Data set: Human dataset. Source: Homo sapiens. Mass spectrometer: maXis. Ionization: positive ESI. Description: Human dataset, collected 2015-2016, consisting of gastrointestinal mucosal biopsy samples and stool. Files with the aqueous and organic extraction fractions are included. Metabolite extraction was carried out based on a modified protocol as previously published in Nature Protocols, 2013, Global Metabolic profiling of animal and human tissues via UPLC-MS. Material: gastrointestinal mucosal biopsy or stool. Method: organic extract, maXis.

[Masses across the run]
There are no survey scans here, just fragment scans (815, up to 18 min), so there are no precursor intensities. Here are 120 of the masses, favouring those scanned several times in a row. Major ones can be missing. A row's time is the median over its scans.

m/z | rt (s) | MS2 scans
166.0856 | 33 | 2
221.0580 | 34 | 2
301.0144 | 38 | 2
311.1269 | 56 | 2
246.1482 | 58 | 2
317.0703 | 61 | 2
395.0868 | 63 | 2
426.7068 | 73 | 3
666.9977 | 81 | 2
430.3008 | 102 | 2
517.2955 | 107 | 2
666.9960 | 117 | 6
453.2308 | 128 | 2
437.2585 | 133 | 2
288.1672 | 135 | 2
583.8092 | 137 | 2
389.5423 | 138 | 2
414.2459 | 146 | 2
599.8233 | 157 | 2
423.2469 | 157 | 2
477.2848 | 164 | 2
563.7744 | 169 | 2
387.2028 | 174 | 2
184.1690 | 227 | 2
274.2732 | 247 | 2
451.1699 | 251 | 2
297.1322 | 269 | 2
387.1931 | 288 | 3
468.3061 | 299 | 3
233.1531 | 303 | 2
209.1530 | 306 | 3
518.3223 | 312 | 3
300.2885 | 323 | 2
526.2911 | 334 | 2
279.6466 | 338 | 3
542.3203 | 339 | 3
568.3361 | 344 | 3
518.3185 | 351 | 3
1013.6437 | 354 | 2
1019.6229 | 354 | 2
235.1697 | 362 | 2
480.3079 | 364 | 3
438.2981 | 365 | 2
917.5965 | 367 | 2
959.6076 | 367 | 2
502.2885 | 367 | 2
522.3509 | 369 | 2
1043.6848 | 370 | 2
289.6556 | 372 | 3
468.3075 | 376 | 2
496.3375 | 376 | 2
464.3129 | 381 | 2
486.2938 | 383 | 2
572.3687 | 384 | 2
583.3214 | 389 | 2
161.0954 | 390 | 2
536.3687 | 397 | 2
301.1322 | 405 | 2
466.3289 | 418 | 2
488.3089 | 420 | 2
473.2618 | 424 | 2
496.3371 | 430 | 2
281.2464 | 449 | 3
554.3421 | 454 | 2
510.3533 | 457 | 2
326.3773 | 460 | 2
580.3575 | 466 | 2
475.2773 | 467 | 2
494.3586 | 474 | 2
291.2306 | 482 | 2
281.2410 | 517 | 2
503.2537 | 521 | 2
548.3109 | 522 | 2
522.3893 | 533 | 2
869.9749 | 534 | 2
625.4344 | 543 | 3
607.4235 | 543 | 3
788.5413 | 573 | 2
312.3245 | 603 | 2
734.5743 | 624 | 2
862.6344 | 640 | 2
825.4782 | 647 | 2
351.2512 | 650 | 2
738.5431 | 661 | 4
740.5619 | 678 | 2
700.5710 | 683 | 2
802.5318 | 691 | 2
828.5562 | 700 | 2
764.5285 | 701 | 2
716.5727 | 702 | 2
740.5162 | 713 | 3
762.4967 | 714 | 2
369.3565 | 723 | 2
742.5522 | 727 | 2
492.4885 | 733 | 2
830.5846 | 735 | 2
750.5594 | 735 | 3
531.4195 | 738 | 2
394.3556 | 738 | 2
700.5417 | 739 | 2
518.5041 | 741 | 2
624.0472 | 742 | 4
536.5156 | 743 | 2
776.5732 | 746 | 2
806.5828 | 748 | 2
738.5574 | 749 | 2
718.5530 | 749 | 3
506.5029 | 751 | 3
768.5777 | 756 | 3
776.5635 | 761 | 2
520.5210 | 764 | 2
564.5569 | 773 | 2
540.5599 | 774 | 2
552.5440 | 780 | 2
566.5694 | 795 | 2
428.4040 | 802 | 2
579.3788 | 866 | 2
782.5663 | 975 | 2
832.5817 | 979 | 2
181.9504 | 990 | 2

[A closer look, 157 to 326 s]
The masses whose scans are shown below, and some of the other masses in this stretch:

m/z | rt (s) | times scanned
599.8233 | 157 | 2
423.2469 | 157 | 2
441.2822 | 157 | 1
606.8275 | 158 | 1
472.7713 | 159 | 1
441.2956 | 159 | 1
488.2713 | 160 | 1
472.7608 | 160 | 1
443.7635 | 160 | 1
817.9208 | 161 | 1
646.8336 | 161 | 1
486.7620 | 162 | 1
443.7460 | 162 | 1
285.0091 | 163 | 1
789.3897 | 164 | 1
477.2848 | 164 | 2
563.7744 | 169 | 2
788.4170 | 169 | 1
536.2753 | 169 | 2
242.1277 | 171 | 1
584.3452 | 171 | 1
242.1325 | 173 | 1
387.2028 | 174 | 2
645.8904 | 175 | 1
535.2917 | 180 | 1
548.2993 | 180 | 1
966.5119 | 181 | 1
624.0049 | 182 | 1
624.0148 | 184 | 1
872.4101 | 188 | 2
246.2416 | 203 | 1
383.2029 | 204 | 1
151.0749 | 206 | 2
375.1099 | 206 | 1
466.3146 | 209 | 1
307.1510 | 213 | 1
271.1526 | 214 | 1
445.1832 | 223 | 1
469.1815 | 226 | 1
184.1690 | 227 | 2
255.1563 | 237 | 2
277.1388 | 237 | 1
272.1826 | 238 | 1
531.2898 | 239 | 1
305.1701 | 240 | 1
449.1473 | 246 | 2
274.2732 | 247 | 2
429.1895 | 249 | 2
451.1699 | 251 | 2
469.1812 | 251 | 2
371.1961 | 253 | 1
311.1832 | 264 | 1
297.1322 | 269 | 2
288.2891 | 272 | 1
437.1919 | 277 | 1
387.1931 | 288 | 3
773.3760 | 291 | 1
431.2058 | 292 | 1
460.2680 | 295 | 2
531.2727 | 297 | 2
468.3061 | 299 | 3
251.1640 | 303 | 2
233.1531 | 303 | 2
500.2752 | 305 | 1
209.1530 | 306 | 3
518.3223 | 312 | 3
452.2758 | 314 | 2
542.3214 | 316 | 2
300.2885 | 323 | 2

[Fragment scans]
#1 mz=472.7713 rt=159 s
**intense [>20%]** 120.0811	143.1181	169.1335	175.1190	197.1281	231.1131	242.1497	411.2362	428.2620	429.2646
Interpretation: By mass alone: 120.0811 C8H10N+. Often a marker: 120.0811 (phenylalanine immonium); isomers are possible. Formula: undetermined. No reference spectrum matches.

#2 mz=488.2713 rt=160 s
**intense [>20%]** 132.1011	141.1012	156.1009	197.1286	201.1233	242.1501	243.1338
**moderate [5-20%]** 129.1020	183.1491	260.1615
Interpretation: Likely formula C21H37N5O8 ([M+H]+, ion C21H38N5O8+).
Fragment ions: 243.1338 C11H19N2O4+ | 242.1501 C11H20N3O3+ | 201.1233 C9H17N2O3+ | 197.1286 C10H17N2O2+ | 183.1491 C10H19N2O+ | 156.1009 C8H14NO2+ | 141.1012 C7H13N2O+ | 132.1011 C6H14NO2+ | 129.1020 C6H13N2O+

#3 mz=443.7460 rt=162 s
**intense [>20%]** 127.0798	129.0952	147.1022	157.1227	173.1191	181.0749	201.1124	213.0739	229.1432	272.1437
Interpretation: By mass alone: 157.1227 C9H17O2+. Formula: undetermined. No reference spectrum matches.

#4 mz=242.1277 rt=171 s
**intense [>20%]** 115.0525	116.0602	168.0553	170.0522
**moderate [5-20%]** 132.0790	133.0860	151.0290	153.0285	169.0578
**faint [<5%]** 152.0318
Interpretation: [M+H]+ of C13H20ClNO: threo-Dihydrobupropion, CC(NC(C)(C)C)C(O)c1cccc(Cl)c1.
Candidates for C13H20ClNO [M+H]+, with the chance of each: 0.91 threo-Dihydrobupropion, CC(NC(C)(C)C)C(O)c1cccc(Cl)c1 | 0.09 none of these
Fragment ions: 168.0553 C9H11ClN+ | 132.0790 C9H10N+ | 115.0525 C9H7+

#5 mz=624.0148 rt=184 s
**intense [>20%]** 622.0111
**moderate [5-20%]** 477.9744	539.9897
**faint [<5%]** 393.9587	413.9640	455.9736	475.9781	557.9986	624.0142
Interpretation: Reads as inorganic or metal-containing ion.

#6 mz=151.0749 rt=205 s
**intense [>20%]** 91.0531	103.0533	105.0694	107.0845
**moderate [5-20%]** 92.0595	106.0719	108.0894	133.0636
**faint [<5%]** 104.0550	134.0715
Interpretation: Likely formula C9H10O2 ([M+H]+, ion C9H11O2+).
Candidates for C9H10O2 [M+H]+, with the chance of each: 0.12 3,5-dimethylbenzoic acid, Cc1cc(C)cc(C(=O)O)c1 | 0.05 3,4-Dimethylbenzoic acid, Cc1ccc(C(=O)O)cc1C | 0.04 2,4-dimethylbenzoic acid, Cc1ccc(C(=O)O)c(C)c1 | 0.79 none of these
Fragment ions: 133.0636 C9H9O+ | 107.0845 C8H11+ | 105.0694 C8H9+ | 103.0533 C8H7+ | 91.0531 C7H7+

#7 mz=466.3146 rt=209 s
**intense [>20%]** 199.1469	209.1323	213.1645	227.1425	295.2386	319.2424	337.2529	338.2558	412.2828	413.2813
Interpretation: Level 3: C26H43NO6 | [M+H]+ | glycocholic acid or isomer | C12CC(O)CCC1(C)C1CC(O)C3(C)C(C(C)CCC(=O)NCC(=O)O)CCC3C1C(O)C2 Ambiguous: glycohyocholic acid (CC(CCC(=O)NCC(=O)O)C1CCC2C3C(O)C(O)C4CC(O)CCC4(C)C3CCC12C) fits too.
Fragment ions: 412.2828 C26H38NO3+ | 337.2529 C24H33O+ | 319.2424 C24H31+ | 227.1425 C16H19O+ | 213.1645 C16H21+ | 209.1323 C16H17+ | 199.1469 C15H19+

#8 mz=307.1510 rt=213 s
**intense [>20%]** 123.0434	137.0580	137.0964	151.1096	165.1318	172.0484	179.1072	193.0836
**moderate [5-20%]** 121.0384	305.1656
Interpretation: Best ion formula, uncertain: C15H24NaO5+. A better scan would help confirm this.
Fragment ions: 179.1072 C11H15O2+ | 151.1096 C8H16NaO+ | 137.0964 C9H13O+ | 123.0434 C7H7O2+

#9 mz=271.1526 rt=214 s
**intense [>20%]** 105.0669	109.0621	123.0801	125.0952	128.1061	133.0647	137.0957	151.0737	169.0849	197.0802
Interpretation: Likely formula C14H22O5 ([M+H]+, ion C14H23O5+).
Candidates for C14H22O5 [M+H]+, with the chance of each: 0.09 diethyl 5-oxocyclooctane-1,1-dicarboxylate, CCOC(=O)C1(C(=O)OCC)CCCC(=O)CCC1 | 0.05 CCOC(=O)C1(C(=O)OCC)CC2COC(C)C2C1 | 0.86 none of these
Fragment ions: 197.0802 C10H13O4+ | 169.0849 C9H13O3+ | 151.0737 C9H11O2+ | 137.0957 C9H13O+ | 133.0647 C9H9O+ | 125.0952 C8H13O+ | 123.0801 C8H11O+

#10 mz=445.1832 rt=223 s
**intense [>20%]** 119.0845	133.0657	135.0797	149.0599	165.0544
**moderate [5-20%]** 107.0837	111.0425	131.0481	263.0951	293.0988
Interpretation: Best ion formula, uncertain: C24H29O8+.
Candidates for C24H28O8 [M+H]+, with the chance of each: 0.11 Cc1ccc(C2OC3COC(c4ccc(C)c(C(=O)O)c4)OC3C(C(O)CO)O2)cc1C (in silico) | 0.89 none of these
Fragment ions: 293.0988 C15H17O6+ | 165.0544 C9H9O3+ | 149.0599 C9H9O2+ | 135.0797 C9H11O+ | 133.0657 C9H9O+ | 131.0481 C9H7O+ | 119.0845 C9H11+ | 111.0425 C6H7O2+ | 107.0837 C8H11+

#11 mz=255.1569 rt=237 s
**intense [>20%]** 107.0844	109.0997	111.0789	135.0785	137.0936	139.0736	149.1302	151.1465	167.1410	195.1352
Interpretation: Composition C14H23O4+; not identified further.
Fragment ions: 167.1410 C11H19O+ | 151.1465 C11H19+ | 139.0736 C8H11O2+ | 135.0785 C9H11O+ | 111.0789 C7H11O+ | 109.0997 C8H13+ | 107.0844 C8H11+

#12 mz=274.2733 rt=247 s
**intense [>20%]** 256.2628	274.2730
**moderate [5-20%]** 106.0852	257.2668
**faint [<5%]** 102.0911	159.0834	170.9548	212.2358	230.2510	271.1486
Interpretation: Best ion formula, uncertain: C16H36NO2+.
Candidates, with the chance of each: 0.11 Palmitic acid, CCCCCCCCCCCCCCCC(=O)O as [M+NH4]+ | 0.03 Lauryldiethanolamine, CCCCCCCCCCCCN(CCO)CCO as [M+H]+ | 0.86 none of these
Fragment ions: 274.2730 precursor | 256.2628 C16H34NO+ | 212.2358 C14H30N+ | 106.0852 C4H12NO2+ | 102.0911 C5H12NO+

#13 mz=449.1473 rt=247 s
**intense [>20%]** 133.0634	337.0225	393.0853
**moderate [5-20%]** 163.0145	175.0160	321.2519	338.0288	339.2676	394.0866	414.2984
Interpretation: Best ion formula, uncertain: C19H31O8P2+. A better scan would help confirm this.
Candidates for C19H30O8P2 [M+H]+, with the chance of each: 0.32 CC(C)(C)c1ccc(OP2(=O)OCC3(COP(=O)(O)OC3)CO2)c(C(C)(C)C)c1 | 0.68 none of these
Fragment ions: 393.0853 C15H23O8P2+ | 337.0225 C11H15O8P2+ | 163.0145 C5H8O4P+ | 133.0634 C9H9O+

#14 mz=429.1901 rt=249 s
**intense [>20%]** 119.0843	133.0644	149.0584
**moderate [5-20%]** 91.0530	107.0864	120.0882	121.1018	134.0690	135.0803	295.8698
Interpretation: Best ion formula, uncertain: C24H29O7+. A better scan would help confirm this.
Fragment ions: 149.0584 C9H9O2+ | 135.0803 C9H11O+ | 133.0644 C9H9O+ | 121.1018 C9H13+ | 119.0843 C9H11+ | 107.0864 C8H11+ | 91.0530 C7H7+

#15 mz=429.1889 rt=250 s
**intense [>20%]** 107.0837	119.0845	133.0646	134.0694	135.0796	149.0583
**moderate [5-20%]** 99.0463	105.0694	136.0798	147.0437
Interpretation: Best ion formula, uncertain: C24H29O7+.
Fragment ions: 149.0583 C9H9O2+ | 147.0437 C9H7O2+ | 135.0796 C9H11O+ | 133.0646 C9H9O+ | 119.0845 C9H11+ | 107.0837 C8H11+ | 105.0694 C8H9+

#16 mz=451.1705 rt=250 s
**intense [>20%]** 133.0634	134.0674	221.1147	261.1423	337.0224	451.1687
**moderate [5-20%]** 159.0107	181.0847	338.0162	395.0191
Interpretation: Best ion formula, uncertain: C24H28NaO7+. Another ion of the same compound would help confirm this. Some main peaks are unassigned, so the spectrum may be mixed.

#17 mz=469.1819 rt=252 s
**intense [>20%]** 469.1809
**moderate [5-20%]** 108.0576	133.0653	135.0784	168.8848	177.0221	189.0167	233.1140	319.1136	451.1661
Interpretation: Best ion formula, uncertain: C24H30NaO8+. A better scan would help confirm this.

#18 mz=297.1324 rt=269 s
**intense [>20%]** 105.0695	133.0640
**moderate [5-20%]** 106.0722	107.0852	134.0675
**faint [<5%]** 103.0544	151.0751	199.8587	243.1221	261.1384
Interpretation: Likely formula C15H20O6 ([M+H]+, ion C15H21O6+).
Fragment ions: 151.0751 C9H11O2+ | 133.0640 C9H9O+ | 107.0852 C8H11+ | 105.0695 C8H9+ | 103.0544 C8H7+

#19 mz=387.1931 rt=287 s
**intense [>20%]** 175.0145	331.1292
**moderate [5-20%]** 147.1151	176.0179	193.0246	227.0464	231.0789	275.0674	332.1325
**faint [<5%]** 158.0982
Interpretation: Best ion formula, uncertain: C19H32O6P+.
Candidates for C19H31O6P [M+H]+, with the chance of each: 0.18 CC(C)(C)c1ccc(OP2(=O)OCC(CO)(CO)CO2)c(C(C)(C)C)c1 (in silico) | 0.82 none of these
Fragment ions: 331.1292 C15H24O6P+ | 275.0674 C11H16O6P+ | 231.0789 C10H16O4P+ | 227.0464 C10H12O4P+ | 193.0246 C6H10O5P+ | 175.0145 C6H8O4P+ | 147.1151 C11H15+

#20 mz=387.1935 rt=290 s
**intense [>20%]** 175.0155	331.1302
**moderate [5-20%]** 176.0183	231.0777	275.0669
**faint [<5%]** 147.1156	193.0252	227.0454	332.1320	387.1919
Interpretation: Best ion formula, uncertain: C19H32O6P+.
Candidates for C19H31O6P [M+H]+, with the chance of each: 0.18 CC(C)(C)c1ccc(OP2(=O)OCC(CO)(CO)CO2)c(C(C)(C)C)c1 (in silico) | 0.82 none of these
Fragment ions: 387.1919 precursor | 331.1302 C15H24O6P+ | 275.0669 C11H16O6P+ | 231.0777 C10H16O4P+ | 227.0454 C10H12O4P+ | 175.0155 C6H8O4P+

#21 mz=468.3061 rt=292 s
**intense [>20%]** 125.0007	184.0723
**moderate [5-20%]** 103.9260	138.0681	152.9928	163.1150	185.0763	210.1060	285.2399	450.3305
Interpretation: Best ion formula, uncertain: C22H47NO7P+.
Fragment ions: 285.2399 C17H33O3+ | 184.0723 C5H15NO4P+ | 152.9928 C3H6O5P+ | 125.0007 C2H6O4P+

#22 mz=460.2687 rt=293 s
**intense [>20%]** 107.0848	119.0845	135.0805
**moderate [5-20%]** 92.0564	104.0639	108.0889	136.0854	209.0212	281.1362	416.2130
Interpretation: Composition C26H38NO6+; not identified further. A better scan would help confirm this.
Fragment ions: 281.1362 C15H21O5+ | 135.0805 C9H11O+ | 119.0845 C9H11+ | 107.0848 C8H11+

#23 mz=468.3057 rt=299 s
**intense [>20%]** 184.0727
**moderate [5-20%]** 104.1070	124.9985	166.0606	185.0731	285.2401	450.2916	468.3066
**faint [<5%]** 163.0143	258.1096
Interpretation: [M+H]+ of LPC 14:0, C22H46NO7P (rule-based lipid annotation).
Fragment ions: 468.3066 precursor | 285.2401 C17H33O3+ | 258.1096 C8H21NO6P+ | 184.0727 C5H15NO4P+ | 163.0143 C5H8O4P+ | 124.9985 C2H6O4P+ | 104.1070 C5H14NO+

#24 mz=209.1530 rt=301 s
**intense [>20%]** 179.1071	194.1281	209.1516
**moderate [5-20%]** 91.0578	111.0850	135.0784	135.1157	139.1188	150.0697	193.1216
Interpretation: Composition C13H21O2+; not identified further.

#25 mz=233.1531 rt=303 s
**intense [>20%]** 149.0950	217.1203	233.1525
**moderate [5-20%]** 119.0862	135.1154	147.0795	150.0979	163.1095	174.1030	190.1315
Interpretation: Best ion formula, uncertain: C15H21O2+.

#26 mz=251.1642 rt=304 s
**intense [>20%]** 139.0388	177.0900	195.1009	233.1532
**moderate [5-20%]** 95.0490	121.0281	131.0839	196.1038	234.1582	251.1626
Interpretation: Likely 3,5-Di-Tert-Butyl-4-Hydroxybenzoic Acid, CC(C)(C)c1cc(C(=O)O)cc(C(C)(C)C)c1O (C15H22O3, [M+H]+).
Candidates for C15H22O3 [M+H]+, with the chance of each: 0.70 3,5-Di-Tert-Butyl-4-Hydroxybenzoic Acid, CC(C)(C)c1cc(C(=O)O)cc(C(C)(C)C)c1O | 0.30 none of these
Fragment ions: 251.1626 precursor | 233.1532 C15H21O2+ | 195.1009 C11H15O3+ from *c1cc(C(=O)O)cc(C(C)(C)C)c1O | 177.0900 C11H13O2+ | 139.0388 C7H7O3+ | 131.0839 C10H11+ | 121.0281 C7H5O2+ | 95.0490 C6H7O+

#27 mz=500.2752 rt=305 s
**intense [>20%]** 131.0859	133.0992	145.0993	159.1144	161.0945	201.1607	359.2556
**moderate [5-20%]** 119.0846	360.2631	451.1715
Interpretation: Level 3: LPE 20:5 | C25H42NO7P | [M+H]+. Double-bond position and branching are not determined.
Fragment ions: 360.2631 C19H39NO3P+ | 359.2556 C23H35O3+ | 161.0945 C11H13O+ | 145.0993 C11H13+ | 131.0859 C10H11+ | 119.0846 C9H11+

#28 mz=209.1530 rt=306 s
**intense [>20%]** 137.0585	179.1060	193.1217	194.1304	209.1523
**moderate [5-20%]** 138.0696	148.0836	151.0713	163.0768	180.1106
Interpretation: Best ion formula, uncertain: C13H21O2+.
Fragment ions: 209.1523 precursor | 193.1217 C12H17O2+ | 179.1060 C11H15O2+ | 137.0585 C8H9O2+

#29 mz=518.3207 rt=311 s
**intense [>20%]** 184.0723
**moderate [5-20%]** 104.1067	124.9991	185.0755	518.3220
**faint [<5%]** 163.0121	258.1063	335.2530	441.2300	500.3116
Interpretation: Lipid: LPC 18:3 (C26H48NO7P, [M+H]+). Double-bond position and branching are not determined.
Fragment ions: 518.3220 precursor | 184.0723 C5H15NO4P+ | 124.9991 C2H6O4P+ | 104.1067 C5H14NO+

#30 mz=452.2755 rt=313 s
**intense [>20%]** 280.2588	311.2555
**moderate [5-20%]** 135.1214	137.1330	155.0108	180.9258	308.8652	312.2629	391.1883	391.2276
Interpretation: lysophosphatidylethanolamine; LPE 16:1; C21H42NO7P; [M+H]+.
Fragment ions: 311.2555 C19H35O3+ | 137.1330 C10H17+

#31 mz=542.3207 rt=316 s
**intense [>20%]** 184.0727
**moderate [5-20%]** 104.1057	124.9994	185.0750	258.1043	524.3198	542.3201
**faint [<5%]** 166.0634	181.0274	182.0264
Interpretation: lysophosphatidylcholine; LPC 20:5; C28H48NO7P; [M+H]+. The chain is known only by its carbons and double bonds.
Fragment ions: 542.3201 precursor | 184.0727 C5H15NO4P+ | 124.9994 C2H6O4P+ | 104.1057 C5H14NO+

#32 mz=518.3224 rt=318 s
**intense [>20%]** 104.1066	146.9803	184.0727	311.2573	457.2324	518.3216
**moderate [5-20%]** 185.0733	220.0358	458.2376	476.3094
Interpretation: Likely formula C26H48NO7P ([M+H]+, ion C26H49NO7P+).
Fragment ions: 518.3216 precursor | 476.3094 C24H47NO6P+ | 311.2573 C19H35O3+ | 220.0358 C7H11NO5P+ | 184.0727 C5H15NO4P+ | 104.1066 C5H14NO+

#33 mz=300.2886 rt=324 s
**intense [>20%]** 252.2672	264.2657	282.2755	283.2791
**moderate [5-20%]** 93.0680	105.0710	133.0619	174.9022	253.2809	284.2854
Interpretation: Composition C18H38NO2+; not identified further.

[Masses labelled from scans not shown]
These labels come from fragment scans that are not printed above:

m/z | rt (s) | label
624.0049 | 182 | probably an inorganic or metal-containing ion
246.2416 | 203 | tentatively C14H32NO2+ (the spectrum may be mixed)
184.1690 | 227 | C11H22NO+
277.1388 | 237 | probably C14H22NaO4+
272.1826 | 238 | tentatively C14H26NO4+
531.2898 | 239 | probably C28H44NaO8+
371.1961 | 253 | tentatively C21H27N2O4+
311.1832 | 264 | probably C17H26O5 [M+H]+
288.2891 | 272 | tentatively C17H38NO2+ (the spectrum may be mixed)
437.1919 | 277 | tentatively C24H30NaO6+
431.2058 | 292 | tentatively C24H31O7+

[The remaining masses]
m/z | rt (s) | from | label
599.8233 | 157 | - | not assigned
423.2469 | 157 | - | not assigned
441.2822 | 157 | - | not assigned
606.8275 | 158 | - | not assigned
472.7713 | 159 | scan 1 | not assigned
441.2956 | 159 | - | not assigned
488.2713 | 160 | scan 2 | probably C21H37N5O8 [M+H]+
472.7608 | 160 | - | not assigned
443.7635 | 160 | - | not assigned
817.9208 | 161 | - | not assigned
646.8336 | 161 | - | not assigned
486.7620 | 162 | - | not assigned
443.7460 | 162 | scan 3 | not assigned
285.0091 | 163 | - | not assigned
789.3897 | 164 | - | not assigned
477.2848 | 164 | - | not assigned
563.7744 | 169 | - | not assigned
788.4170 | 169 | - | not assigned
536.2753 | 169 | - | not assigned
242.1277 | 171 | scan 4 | threo-Dihydrobupropion, C13H20ClNO [M+H]+
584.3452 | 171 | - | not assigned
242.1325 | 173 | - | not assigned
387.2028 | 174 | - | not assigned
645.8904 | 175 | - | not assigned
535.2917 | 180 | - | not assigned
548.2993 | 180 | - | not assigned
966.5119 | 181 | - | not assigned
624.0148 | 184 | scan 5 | probably an inorganic or metal-containing ion
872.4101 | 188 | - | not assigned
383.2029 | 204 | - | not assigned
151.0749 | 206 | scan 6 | probably C9H10O2 [M+H]+
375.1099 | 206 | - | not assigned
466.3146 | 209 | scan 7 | tentatively glycocholic acid or an isomer, C26H43NO6 [M+H]+
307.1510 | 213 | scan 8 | tentatively C15H24NaO5+
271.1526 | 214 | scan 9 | probably C14H22O5 [M+H]+
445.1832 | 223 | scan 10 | tentatively C24H29O8+
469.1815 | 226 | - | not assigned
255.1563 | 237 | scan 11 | C14H23O4+
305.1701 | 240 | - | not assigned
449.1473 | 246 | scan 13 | tentatively C19H31O8P2+
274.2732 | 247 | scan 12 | tentatively C16H36NO2+
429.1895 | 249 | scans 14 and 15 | tentatively C24H29O7+
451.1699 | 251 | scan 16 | tentatively C24H28NaO7+ (the spectrum may be mixed)
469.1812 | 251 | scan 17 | tentatively C24H30NaO8+
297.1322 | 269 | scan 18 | probably C15H20O6 [M+H]+
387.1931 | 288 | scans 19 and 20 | tentatively C19H32O6P+
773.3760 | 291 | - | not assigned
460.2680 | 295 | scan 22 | probably C26H38NO6+
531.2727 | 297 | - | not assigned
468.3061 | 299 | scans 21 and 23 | LPC 14:0, C22H46NO7P [M+H]+
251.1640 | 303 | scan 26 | likely 3,5-Di-Tert-Butyl-4-Hydroxybenzoic Acid, C15H22O3 [M+H]+, usually a lab contaminant
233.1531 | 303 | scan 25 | tentatively C15H21O2+
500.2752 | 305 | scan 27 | LPE 20:5, C25H42NO7P [M+H]+
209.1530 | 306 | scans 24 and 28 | probably C13H21O2+
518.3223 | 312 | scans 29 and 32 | LPC 18:3, C26H48NO7P [M+H]+
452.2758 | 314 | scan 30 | LPE 16:1, C21H42NO7P [M+H]+
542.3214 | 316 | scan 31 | LPC 20:5, C28H48NO7P [M+H]+
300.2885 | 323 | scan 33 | probably C18H38NO2+